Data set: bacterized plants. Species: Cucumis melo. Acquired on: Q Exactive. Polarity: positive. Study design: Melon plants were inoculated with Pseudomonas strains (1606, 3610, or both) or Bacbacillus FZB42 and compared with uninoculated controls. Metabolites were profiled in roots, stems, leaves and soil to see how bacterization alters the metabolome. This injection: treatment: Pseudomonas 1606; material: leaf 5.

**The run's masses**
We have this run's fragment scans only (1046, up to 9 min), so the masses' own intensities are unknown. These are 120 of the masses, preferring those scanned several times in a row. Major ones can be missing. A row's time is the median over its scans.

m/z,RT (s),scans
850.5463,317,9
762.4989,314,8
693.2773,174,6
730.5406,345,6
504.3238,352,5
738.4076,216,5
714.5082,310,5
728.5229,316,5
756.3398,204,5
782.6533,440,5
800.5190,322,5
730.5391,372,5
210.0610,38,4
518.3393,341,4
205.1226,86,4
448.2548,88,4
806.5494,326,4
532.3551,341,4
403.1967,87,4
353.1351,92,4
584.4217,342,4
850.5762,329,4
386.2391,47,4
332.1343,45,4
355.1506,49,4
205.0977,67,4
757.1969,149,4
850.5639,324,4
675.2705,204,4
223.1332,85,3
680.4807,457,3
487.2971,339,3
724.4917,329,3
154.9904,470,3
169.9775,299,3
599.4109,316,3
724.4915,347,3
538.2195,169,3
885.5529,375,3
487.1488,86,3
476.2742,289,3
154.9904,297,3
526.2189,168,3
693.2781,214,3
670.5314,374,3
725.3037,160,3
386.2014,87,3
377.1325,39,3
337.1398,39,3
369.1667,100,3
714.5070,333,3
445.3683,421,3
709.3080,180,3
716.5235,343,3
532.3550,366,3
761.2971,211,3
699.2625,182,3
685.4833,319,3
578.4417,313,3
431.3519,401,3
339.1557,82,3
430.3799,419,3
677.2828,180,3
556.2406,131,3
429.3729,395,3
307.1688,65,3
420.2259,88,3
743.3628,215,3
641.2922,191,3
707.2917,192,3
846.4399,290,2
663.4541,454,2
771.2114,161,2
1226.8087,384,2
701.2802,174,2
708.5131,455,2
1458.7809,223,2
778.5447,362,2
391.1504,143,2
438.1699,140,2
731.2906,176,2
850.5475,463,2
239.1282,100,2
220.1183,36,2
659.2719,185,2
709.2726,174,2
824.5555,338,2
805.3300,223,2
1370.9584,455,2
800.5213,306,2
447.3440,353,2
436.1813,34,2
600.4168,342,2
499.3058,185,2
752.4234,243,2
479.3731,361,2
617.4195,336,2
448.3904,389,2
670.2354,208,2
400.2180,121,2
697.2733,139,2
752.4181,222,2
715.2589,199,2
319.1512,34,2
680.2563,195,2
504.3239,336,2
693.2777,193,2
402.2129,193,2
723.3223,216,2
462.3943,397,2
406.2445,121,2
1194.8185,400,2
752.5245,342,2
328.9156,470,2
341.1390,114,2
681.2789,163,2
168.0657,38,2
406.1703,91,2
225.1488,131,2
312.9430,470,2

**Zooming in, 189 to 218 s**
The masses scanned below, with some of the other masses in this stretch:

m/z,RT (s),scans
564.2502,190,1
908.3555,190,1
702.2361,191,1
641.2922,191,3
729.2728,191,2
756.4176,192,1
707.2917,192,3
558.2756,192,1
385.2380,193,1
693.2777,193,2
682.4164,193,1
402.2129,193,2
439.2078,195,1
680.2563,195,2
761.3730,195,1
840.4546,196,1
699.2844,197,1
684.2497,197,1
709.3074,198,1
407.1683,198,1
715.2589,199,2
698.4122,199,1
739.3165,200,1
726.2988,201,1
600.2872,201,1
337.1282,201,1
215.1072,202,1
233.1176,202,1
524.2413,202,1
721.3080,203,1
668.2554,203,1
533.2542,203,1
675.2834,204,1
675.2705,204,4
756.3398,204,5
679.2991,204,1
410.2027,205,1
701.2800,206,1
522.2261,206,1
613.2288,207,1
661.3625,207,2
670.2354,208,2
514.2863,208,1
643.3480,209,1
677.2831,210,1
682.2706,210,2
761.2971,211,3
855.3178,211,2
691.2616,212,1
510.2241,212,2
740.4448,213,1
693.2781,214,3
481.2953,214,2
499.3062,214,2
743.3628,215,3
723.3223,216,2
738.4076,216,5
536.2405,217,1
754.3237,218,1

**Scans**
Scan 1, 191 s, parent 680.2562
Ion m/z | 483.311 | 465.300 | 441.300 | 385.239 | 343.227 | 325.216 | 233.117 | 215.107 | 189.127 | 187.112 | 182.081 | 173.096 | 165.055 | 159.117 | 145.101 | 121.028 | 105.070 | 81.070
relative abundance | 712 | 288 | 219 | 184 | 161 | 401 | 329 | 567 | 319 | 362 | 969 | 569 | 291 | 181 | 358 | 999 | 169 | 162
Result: By mass alone: 159.117 C12H15+, 145.101 C11H13+, 105.070 C8H9+, 81.070 C6H9+. No formula scored well. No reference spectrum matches.

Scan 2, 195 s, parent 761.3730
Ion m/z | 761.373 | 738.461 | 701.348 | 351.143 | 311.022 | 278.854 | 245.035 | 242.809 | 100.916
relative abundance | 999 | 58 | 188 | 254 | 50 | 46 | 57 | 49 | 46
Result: Best ion formula, uncertain: C38H58NaO14+.

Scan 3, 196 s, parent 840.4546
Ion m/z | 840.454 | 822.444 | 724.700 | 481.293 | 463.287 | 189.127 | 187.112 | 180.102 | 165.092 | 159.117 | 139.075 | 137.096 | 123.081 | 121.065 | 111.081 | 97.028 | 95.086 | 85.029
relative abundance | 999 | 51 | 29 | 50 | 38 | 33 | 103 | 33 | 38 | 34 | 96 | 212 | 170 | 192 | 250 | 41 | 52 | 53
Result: Mass differences fit H2O to 822.444. By mass alone: 159.117 C12H15+, 137.096 C9H13O+, 123.081 C8H11O+, 121.065 C8H9O+, 111.081 C7H11O+, 97.028 C5H5O2+, 95.086 C7H11+, 85.029 C4H5O2+. No formula scored well. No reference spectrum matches.

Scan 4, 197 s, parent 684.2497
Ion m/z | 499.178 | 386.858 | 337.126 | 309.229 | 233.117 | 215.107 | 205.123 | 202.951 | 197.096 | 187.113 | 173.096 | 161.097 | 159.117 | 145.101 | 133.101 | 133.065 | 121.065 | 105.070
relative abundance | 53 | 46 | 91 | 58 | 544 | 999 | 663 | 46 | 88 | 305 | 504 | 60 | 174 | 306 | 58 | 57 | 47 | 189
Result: Best ion formula, uncertain: C31H42NO16+.
Assigned peaks: m/z 105.070 C8H9+; m/z 121.065 C8H9O+; m/z 133.065 C9H9O+; m/z 133.101 C10H13+; m/z 145.101 C11H13+; m/z 159.117 C12H15+; m/z 161.097 C11H13O+; m/z 173.096 C12H13O+; m/z 187.113 C13H15O+; m/z 197.096 C14H13O+; m/z 205.123 C13H17O2+; m/z 215.107 C14H15O2+; m/z 233.117 C14H17O3+

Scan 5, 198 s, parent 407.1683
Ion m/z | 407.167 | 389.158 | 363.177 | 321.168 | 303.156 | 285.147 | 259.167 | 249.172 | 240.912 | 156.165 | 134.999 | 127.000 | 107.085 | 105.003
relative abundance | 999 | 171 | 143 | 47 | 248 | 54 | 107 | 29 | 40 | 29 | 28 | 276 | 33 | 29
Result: C19H28NaO8+; most likely C19H28O8 as [M+Na]+. No structure assigned.
Assigned peaks: m/z 107.085 C8H11+; m/z 127.000 C3H4NaO4+; m/z 259.167 C15H24NaO2+; m/z 285.147 C16H22NaO3+; m/z 303.156 C16H24NaO4+; m/z 321.168 C16H26NaO5+ (loss of C3H2O3); m/z 363.177 C18H28NaO6+ (loss of CO2); m/z 389.158 C19H26NaO7+ (loss of H2O); m/z 407.167 C19H28NaO8+ (precursor)

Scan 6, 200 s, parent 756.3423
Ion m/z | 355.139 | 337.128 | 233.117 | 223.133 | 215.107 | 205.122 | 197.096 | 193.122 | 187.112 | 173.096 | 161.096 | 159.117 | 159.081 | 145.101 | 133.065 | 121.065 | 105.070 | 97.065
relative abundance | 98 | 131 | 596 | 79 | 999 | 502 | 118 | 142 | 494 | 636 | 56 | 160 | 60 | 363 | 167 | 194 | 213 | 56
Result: Best ion formula, uncertain: C36H54NO16+.
Assigned peaks: m/z 97.065 C6H9O+; m/z 105.070 C8H9+; m/z 121.065 C8H9O+; m/z 133.065 C9H9O+; m/z 145.101 C11H13+; m/z 159.081 C11H11O+; m/z 159.117 C12H15+; m/z 161.096 C11H13O+; m/z 173.096 C12H13O+; m/z 187.112 C13H15O+; m/z 193.122 C12H17O2+; m/z 197.096 C14H13O+; m/z 205.122 C13H17O2+; m/z 215.107 C14H15O2+; m/z 223.133 C13H19O3+; m/z 233.117 C14H17O3+; m/z 337.128 C17H21O7+; m/z 355.139 C17H23O8+

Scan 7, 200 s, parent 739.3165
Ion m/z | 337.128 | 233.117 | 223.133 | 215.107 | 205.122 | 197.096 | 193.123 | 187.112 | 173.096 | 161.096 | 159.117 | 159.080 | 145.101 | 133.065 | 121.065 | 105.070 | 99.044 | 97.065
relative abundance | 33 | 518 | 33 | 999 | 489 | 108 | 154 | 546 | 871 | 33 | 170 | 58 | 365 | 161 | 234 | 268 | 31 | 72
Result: Best ion formula, uncertain: C36H51O16+. This ion alone may not settle the call.
Assigned peaks: m/z 97.065 C6H9O+; m/z 105.070 C8H9+; m/z 121.065 C8H9O+; m/z 133.065 C9H9O+; m/z 145.101 C11H13+; m/z 159.080 C11H11O+; m/z 159.117 C12H15+; m/z 173.096 C12H13O+; m/z 187.112 C13H15O+; m/z 193.123 C12H17O2+; m/z 197.096 C14H13O+; m/z 205.122 C13H17O2+; m/z 215.107 C14H15O2+; m/z 233.117 C14H17O3+

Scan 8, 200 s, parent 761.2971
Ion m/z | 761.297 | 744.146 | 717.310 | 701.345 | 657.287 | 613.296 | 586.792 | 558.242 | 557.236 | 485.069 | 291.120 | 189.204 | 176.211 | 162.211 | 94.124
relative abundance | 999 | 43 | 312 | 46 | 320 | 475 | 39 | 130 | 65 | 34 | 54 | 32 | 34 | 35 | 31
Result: C36H50NaO16+; most likely C36H50O16 as [M+Na]+. No structure assigned.
Assigned peaks: m/z 291.120 C14H20NaO5+; m/z 485.069 C21H18NaO12+; m/z 558.242 C28H39NaO10+•; m/z 657.287 C33H46NaO12+; m/z 717.310 C35H50NaO14+ (loss of CO2); m/z 761.297 C36H50NaO16+ (precursor)

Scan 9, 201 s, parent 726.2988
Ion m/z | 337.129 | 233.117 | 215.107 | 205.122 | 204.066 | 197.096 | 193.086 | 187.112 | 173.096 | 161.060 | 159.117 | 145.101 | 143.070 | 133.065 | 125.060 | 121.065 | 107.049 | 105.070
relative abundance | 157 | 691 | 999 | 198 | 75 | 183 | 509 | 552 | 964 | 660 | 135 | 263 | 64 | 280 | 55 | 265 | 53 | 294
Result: Ranked ion formulas (unconfirmed): C34H48NO16+ 0.53. If right, neutral C34H44O16, [M+NH4]+. If C34H48NO16+: fragment formulas: 337.129 C17H21O7+, 233.117 C14H17O3+, 215.107 C14H15O2+, 205.122 C13H17O2+, 204.066 C11H10NO3+, 197.096 C14H13O+, 193.086 C11H13O3+, 187.112 C13H15O+, 173.096 C12H13O+, 161.060 C10H9O2+, 159.117 C12H15+, 145.101 C11H13+, 143.070 C7H11O3+, 133.065 C9H9O+, 125.060 C7H9O2+, 121.065 C8H9O+, 107.049 C7H7O+, 105.070 C8H9+. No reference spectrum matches.

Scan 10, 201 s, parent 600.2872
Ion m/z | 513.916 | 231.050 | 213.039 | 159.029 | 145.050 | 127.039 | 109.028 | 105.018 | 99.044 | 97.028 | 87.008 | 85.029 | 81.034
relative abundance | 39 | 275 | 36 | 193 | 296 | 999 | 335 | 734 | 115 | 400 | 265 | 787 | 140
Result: C25H46NO15+; most likely C25H42O15 as [M+NH4]+. No structure assigned.
Assigned peaks: m/z 81.034 C5H5O+; m/z 85.029 C4H5O2+; m/z 87.008 C3H3O3+; m/z 97.028 C5H5O2+; m/z 99.044 C5H7O2+; m/z 105.018 C3H5O4+; m/z 109.028 C6H5O2+; m/z 127.039 C6H7O3+; m/z 145.050 C6H9O4+; m/z 159.029 C6H7O5+; m/z 231.050 C9H11O7+

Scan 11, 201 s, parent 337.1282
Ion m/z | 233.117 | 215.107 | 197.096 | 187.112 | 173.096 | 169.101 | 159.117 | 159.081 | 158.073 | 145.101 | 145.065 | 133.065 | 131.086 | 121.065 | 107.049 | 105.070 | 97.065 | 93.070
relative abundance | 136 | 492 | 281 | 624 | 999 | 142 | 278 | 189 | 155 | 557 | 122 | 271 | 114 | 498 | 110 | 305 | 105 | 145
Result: Level 3: related to the [M+H]+ ion of a known compound, C=C(C)C(=O)OC1CC(C)(O)C(=O)CC(O)C(C)=CC2OC(=O)C(=C)C21, with -C2H4 (-28.0313 Da). That gives C17H20O7 ([M+H]+). The link is tentative.
Assigned peaks: m/z 93.070 C7H9+; m/z 97.065 C6H9O+; m/z 105.070 C8H9+; m/z 107.049 C7H7O+; m/z 121.065 C8H9O+; m/z 131.086 C10H11+; m/z 133.065 C9H9O+; m/z 145.065 C10H9O+; m/z 145.101 C11H13+; m/z 159.081 C11H11O+; m/z 159.117 C12H15+; m/z 169.101 C13H13+; m/z 173.096 C12H13O+; m/z 187.112 C13H15O+; m/z 197.096 C14H13O+; m/z 215.107 C14H15O2+

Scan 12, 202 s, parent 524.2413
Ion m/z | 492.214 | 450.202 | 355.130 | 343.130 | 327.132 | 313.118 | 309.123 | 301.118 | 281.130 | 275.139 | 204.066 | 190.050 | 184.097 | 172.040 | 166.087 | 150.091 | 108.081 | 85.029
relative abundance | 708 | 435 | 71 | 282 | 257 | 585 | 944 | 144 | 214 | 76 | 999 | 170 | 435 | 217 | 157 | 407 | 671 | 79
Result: Mass differences fit CH4O to 492.214. By mass alone: 166.087 C9H12NO2+, 150.091 C9H12NO+, 108.081 C7H10N+, 85.029 C4H5O2+. No formula scored well. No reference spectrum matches.

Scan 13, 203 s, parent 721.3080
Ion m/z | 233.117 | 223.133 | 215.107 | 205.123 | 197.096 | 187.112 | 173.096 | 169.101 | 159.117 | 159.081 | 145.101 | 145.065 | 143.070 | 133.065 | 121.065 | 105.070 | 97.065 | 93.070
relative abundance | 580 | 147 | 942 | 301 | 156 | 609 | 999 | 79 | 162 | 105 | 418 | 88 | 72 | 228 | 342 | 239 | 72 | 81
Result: Ranked ion formulas (unconfirmed): C36H49O15+ 0.72. If right, neutral C36H48O15, [M+H]+. If C36H49O15+: assigned product ions: 233.117 C14H17O3+, 223.133 C13H19O3+, 215.107 C14H15O2+, 205.123 C13H17O2+, 197.096 C14H13O+, 187.112 C13H15O+, 173.096 C12H13O+, 169.101 C13H13+, 159.117 C12H15+, 159.081 C11H11O+, 145.101 C11H13+, 145.065 C10H9O+, 143.070 C7H11O3+, 133.065 C9H9O+, 121.065 C8H9O+, 105.070 C8H9+, 97.065 C6H9O+, 93.070 C7H9+. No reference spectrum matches.

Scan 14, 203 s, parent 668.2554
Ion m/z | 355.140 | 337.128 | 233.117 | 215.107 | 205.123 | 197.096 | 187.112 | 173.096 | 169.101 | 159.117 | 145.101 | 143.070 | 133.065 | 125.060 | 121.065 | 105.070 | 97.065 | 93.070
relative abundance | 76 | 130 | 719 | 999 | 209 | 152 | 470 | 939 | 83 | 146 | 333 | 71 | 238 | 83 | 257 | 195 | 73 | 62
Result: C31H42NO15+; most likely C31H38O15 as [M+NH4]+. No structure assigned.
Assigned peaks: m/z 93.070 C7H9+; m/z 97.065 C6H9O+; m/z 105.070 C8H9+; m/z 121.065 C8H9O+; m/z 125.060 C7H9O2+; m/z 133.065 C9H9O+; m/z 143.070 C7H11O3+; m/z 145.101 C11H13+; m/z 159.117 C12H15+; m/z 169.101 C13H13+; m/z 173.096 C12H13O+; m/z 187.112 C13H15O+; m/z 197.096 C14H13O+; m/z 205.123 C13H17O2+; m/z 215.107 C14H15O2+; m/z 233.117 C14H17O3+; m/z 337.128 C17H21O7+; m/z 355.140 C17H23O8+

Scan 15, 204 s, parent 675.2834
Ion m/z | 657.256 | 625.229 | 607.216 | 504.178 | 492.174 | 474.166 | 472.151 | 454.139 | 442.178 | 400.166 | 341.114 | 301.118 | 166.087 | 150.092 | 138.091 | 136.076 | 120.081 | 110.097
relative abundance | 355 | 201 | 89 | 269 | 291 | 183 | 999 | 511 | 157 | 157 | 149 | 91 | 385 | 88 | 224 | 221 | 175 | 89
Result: By mass alone: 166.087 C9H12NO2+, 150.092 C9H12NO+, 138.091 C8H12NO+, 136.076 C8H10NO+, 120.081 C8H10N+, 110.097 C7H12N+. No formula scored well. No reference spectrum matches.

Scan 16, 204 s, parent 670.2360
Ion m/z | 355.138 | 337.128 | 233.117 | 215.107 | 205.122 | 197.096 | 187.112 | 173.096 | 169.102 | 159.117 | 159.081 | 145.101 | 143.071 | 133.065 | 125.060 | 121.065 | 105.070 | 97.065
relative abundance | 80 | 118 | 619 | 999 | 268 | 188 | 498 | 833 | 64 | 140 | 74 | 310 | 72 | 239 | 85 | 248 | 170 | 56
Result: Best ion formula, uncertain: C30H40NO16+.
Assigned peaks: m/z 97.065 C6H9O+; m/z 105.070 C8H9+; m/z 121.065 C8H9O+; m/z 125.060 C7H9O2+; m/z 133.065 C9H9O+; m/z 143.071 C7H11O3+; m/z 145.101 C11H13+; m/z 159.081 C11H11O+; m/z 159.117 C12H15+; m/z 169.102 C13H13+; m/z 173.096 C12H13O+; m/z 187.112 C13H15O+; m/z 197.096 C14H13O+; m/z 205.122 C13H17O2+; m/z 215.107 C14H15O2+; m/z 233.117 C14H17O3+; m/z 337.128 C17H21O7+; m/z 355.138 C17H23O8+

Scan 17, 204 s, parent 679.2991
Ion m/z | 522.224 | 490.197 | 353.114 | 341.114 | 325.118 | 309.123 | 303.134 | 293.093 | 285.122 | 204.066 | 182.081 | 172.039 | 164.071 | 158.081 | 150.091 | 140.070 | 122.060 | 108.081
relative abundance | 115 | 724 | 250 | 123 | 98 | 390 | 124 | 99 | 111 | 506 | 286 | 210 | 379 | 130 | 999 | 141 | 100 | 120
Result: C35H43N4O10+; most likely C35H42N4O10 as [M+H]+. No structure assigned. Class: Tetrapyrroles and derivatives.
Assigned peaks: m/z 108.081 C7H10N+; m/z 122.060 C7H8NO+; m/z 140.070 C7H10NO2+; m/z 150.091 C9H12NO+; m/z 158.081 C7H12NO3+; m/z 164.071 C9H10NO2+; m/z 172.039 C10H6NO2+; m/z 182.081 C9H12NO3+; m/z 204.066 C11H10NO3+; m/z 285.122 C16H17N2O3+; m/z 293.093 C17H13N2O3+; m/z 303.134 C16H19N2O4+; m/z 309.123 C18H17N2O3+; m/z 325.118 C18H17N2O4+; m/z 341.114 C18H17N2O5+; m/z 353.114 C19H17N2O5+; m/z 490.197 C27H28N3O6+; m/z 522.224 C28H32N3O7+
Candidates for C35H42N4O10 [M+H]+, with the chance of each: Hv-NCC-1, COC(=O)C1C(=O)c2c([nH]c(Cc3[nH]c(C=O)c(C)c3CCO)c2C)C1c1[nH]c(CC2NC(=O)C(C(O)CO)=C2C)c(C)c1CCC(=O)O, p=20%; something else, p=80%

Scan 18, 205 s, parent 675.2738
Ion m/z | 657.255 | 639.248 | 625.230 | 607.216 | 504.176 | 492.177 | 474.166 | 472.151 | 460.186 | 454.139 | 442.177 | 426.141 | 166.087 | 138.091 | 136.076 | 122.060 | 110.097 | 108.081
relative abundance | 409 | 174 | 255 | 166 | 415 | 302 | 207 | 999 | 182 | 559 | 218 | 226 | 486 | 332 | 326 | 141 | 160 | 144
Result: By mass alone: 166.087 C9H12NO2+, 138.091 C8H12NO+, 136.076 C8H10NO+, 122.060 C7H8NO+, 110.097 C7H12N+, 108.081 C7H10N+. No formula scored well. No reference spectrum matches.

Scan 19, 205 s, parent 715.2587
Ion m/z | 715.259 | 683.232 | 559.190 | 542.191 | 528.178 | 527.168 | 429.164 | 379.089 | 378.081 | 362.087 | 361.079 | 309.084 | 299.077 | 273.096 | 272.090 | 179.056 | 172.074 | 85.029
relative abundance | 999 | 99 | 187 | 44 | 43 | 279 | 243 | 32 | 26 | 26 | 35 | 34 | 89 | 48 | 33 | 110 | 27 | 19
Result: Best ion formula, uncertain: C35H40N4NaO11+.
Assigned peaks: m/z 85.029 C4H5O2+; m/z 172.074 C9H11NNaO+; m/z 272.090 C13H15NNaO4+; m/z 361.079 C18H14N2NaO5+; m/z 362.087 C17H16NO8+; m/z 378.081 C17H16NO9+; m/z 429.164 C20H26N2NaO7+; m/z 559.190 C25H32N2NaO11+; m/z 683.232 C34H36N4NaO10+ (loss of CH4O); m/z 715.259 C35H40N4NaO11+ (precursor)

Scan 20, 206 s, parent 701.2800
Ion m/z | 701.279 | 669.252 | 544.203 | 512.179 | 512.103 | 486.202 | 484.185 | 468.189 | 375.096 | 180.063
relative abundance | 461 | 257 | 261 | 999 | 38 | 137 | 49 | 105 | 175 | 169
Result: Appears at about the same time as scan 17, and the two masses fit one molecule, C35H42N4O10, as [M+H]+ there and [M+Na]+ here. Tentatively Hv-NCC-1, COC(=O)C1C(=O)c2c([nH]c(Cc3[nH]c(C=O)c(C)c3CCO)c2C)C1c1[nH]c(CC2NC(=O)C(C(O)CO)=C2C)c(C)c1CCC(=O)O (C35H42N4O10, [M+Na]+).
Assigned peaks: m/z 180.063 C7H11NNaO3+; m/z 468.189 C26H27N3NaO4+; m/z 484.185 C26H27N3NaO5+; m/z 512.179 C27H27N3NaO6+; m/z 669.252 C34H38N4NaO9+ (loss of CH4O); m/z 701.279 C35H42N4NaO10+ (precursor)
Candidates for C35H42N4O10 [M+Na]+, with the chance of each: Hv-NCC-1, COC(=O)C1C(=O)c2c([nH]c(Cc3[nH]c(C=O)c(C)c3CCO)c2C)C1c1[nH]c(CC2NC(=O)C(C(O)CO)=C2C)c(C)c1CCC(=O)O, p=52%; something else, p=48%

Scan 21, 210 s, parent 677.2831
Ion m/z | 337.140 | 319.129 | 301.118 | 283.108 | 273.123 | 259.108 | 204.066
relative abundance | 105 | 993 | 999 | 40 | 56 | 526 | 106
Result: Best ion formula, uncertain: C35H41N4O10+. This scan alone may not settle the call.
Assigned peaks: m/z 204.066 C11H10NO3+; m/z 259.108 C14H15N2O3+; m/z 273.123 C15H17N2O3+; m/z 283.108 C16H15N2O3+; m/z 301.118 C16H17N2O4+; m/z 319.129 C16H19N2O5+; m/z 337.140 C16H21N2O6+

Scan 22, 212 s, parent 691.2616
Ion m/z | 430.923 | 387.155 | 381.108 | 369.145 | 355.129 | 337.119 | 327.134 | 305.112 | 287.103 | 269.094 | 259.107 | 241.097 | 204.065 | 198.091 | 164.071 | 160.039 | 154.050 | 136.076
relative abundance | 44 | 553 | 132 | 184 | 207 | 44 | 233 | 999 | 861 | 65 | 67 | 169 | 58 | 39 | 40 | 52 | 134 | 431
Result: Best ion formula, uncertain: C35H39N4O11+.
Assigned peaks: m/z 136.076 C8H10NO+; m/z 154.050 C7H8NO3+; m/z 160.039 C9H6NO2+; m/z 204.065 C11H10NO3+; m/z 241.097 C14H13N2O2+; m/z 259.107 C14H15N2O3+; m/z 287.103 C15H15N2O4+; m/z 305.112 C15H17N2O5+; m/z 327.134 C18H19N2O4+; m/z 337.119 C19H17N2O4+; m/z 355.129 C19H19N2O5+; m/z 369.145 C20H21N2O5+; m/z 381.108 C20H17N2O6+; m/z 387.155 C20H23N2O6+

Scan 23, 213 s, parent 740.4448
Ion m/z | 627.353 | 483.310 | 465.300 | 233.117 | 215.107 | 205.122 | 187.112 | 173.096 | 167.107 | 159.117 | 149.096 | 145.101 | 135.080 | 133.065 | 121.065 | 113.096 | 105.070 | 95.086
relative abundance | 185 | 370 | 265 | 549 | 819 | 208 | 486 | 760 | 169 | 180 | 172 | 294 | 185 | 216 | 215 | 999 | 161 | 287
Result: By mass alone: 159.117 C12H15+, 149.096 C10H13O+, 145.101 C11H13+, 135.080 C9H11O+, 121.065 C8H9O+, 113.096 C7H13O+, 105.070 C8H9+, 95.086 C7H11+. No formula scored well. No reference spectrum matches.

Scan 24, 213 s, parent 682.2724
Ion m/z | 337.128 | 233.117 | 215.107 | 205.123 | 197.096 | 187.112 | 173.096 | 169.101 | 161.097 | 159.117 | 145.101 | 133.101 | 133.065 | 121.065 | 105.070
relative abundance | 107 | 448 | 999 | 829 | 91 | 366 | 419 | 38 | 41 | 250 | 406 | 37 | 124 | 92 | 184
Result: By mass alone: 159.117 C12H15+, 145.101 C11H13+, 121.065 C8H9O+, 105.070 C8H9+. Ranked ion formulas (unconfirmed): C32H44NO15+ 0.40. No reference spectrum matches.

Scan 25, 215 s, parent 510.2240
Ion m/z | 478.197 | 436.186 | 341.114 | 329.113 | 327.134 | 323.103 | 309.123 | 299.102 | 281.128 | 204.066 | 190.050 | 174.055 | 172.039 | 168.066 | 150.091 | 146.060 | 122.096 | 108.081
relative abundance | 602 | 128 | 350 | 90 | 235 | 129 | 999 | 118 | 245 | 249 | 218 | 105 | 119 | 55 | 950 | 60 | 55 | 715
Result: Best ion formula, uncertain: C27H32N3O7+.
Assigned peaks: m/z 108.081 C7H10N+; m/z 122.096 C8H12N+; m/z 146.060 C9H8NO+; m/z 150.091 C9H12NO+; m/z 168.066 C8H10NO3+; m/z 172.039 C10H6NO2+; m/z 174.055 C10H8NO2+; m/z 190.050 C10H8NO3+; m/z 204.066 C11H10NO3+; m/z 281.128 C17H17N2O2+; m/z 299.102 C16H15N2O4+; m/z 309.123 C18H17N2O3+; m/z 323.103 C18H15N2O4+; m/z 327.134 C18H19N2O4+; m/z 329.113 C17H17N2O5+; m/z 341.114 C18H17N2O5+; m/z 436.186 C24H26N3O5+ (loss of C3H6O2); m/z 478.197 C26H28N3O6+ (loss of CH4O)

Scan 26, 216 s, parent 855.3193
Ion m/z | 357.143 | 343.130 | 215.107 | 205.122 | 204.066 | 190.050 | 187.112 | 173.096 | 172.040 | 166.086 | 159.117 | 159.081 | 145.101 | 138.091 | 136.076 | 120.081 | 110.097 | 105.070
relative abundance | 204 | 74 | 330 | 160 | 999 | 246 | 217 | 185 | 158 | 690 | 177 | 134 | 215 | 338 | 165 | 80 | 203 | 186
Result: By mass alone: 159.117 C12H15+, 145.101 C11H13+, 138.091 C8H12NO+, 136.076 C8H10NO+, 120.081 C8H10N+, 110.097 C7H12N+, 105.070 C8H9+. No formula scored well. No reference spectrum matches.

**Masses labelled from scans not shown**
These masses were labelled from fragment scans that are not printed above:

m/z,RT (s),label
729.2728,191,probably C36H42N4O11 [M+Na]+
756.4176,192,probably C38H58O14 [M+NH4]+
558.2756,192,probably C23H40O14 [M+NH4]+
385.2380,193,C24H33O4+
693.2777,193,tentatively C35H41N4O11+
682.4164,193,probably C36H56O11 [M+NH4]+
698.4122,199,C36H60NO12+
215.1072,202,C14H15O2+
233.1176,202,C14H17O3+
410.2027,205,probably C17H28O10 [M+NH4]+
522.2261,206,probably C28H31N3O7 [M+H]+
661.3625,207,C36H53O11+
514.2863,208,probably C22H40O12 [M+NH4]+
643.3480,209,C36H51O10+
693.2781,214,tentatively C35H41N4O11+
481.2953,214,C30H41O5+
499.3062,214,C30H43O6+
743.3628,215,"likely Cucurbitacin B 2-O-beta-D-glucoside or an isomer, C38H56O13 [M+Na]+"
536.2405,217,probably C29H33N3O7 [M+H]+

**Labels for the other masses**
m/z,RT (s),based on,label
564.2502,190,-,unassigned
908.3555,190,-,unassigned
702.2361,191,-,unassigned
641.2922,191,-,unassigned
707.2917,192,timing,probably [M+H]+ of the molecule that gives 729.2728 (C36H42N4O11)
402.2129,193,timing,probably [M+NH4]+ of the molecule that gives 407.1683 (C19H28O8)
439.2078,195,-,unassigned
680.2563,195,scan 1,unassigned
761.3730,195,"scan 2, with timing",probably [M+Na]+ of the molecule that gives 756.4176 (C38H58O14)
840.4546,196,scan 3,unassigned
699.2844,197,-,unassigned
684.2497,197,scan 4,tentatively C31H42NO16+
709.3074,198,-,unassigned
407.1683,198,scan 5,probably C19H28O8 [M+Na]+
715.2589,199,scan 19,tentatively C35H40N4NaO11+
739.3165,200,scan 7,tentatively C36H51O16+
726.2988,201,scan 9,unassigned
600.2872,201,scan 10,probably C25H42O15 [M+NH4]+
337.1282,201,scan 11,probably C17H20O7 [M+H]+
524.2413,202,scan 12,unassigned
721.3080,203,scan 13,unassigned
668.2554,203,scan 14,probably C31H38O15 [M+NH4]+
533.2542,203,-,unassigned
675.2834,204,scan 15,unassigned
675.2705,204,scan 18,unassigned
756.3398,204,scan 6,tentatively C36H54NO16+
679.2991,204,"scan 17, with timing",probably [M+H]+ of the molecule that gives 701.2800 (tentatively Hv-NCC-1)
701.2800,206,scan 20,"tentatively Hv-NCC-1, C35H42N4O10 [M+Na]+"
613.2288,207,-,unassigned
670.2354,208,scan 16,tentatively C30H40NO16+
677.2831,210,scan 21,tentatively C35H41N4O10+
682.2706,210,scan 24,unassigned
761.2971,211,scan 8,probably C36H50O16 [M+Na]+
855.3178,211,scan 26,unassigned
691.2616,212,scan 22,tentatively C35H39N4O11+
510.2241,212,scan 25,tentatively C27H32N3O7+
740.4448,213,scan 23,unassigned
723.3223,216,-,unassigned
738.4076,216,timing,probably [M+NH4]+ of the molecule that gives 743.3628 (likely Cucurbitacin B 2-O-beta-D-glucoside or an isomer)
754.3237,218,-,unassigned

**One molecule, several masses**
- At 191 s, 2 masses probably come from one molecule, C36H42N4O11: 729.2728 [M+Na]+ and 707.2917 [M+H]+.
- At 192 s, 2 masses probably come from one molecule, C38H58O14: 756.4176 [M+NH4]+ and 761.3730 [M+Na]+.
- At 198 s, 2 masses probably come from one molecule, C19H28O8: 407.1683 [M+Na]+ and 402.2129 [M+NH4]+.
- At 206 s, 2 masses probably come from one molecule, tentatively Hv-NCC-1 (C35H42N4O10): 701.2800 [M+Na]+ and 679.2991 [M+H]+.
- At 215 s, 2 masses probably come from one molecule, likely Cucurbitacin B 2-O-beta-D-glucoside or an isomer (C38H56O13): 743.3628 [M+Na]+ and 738.4076 [M+NH4]+.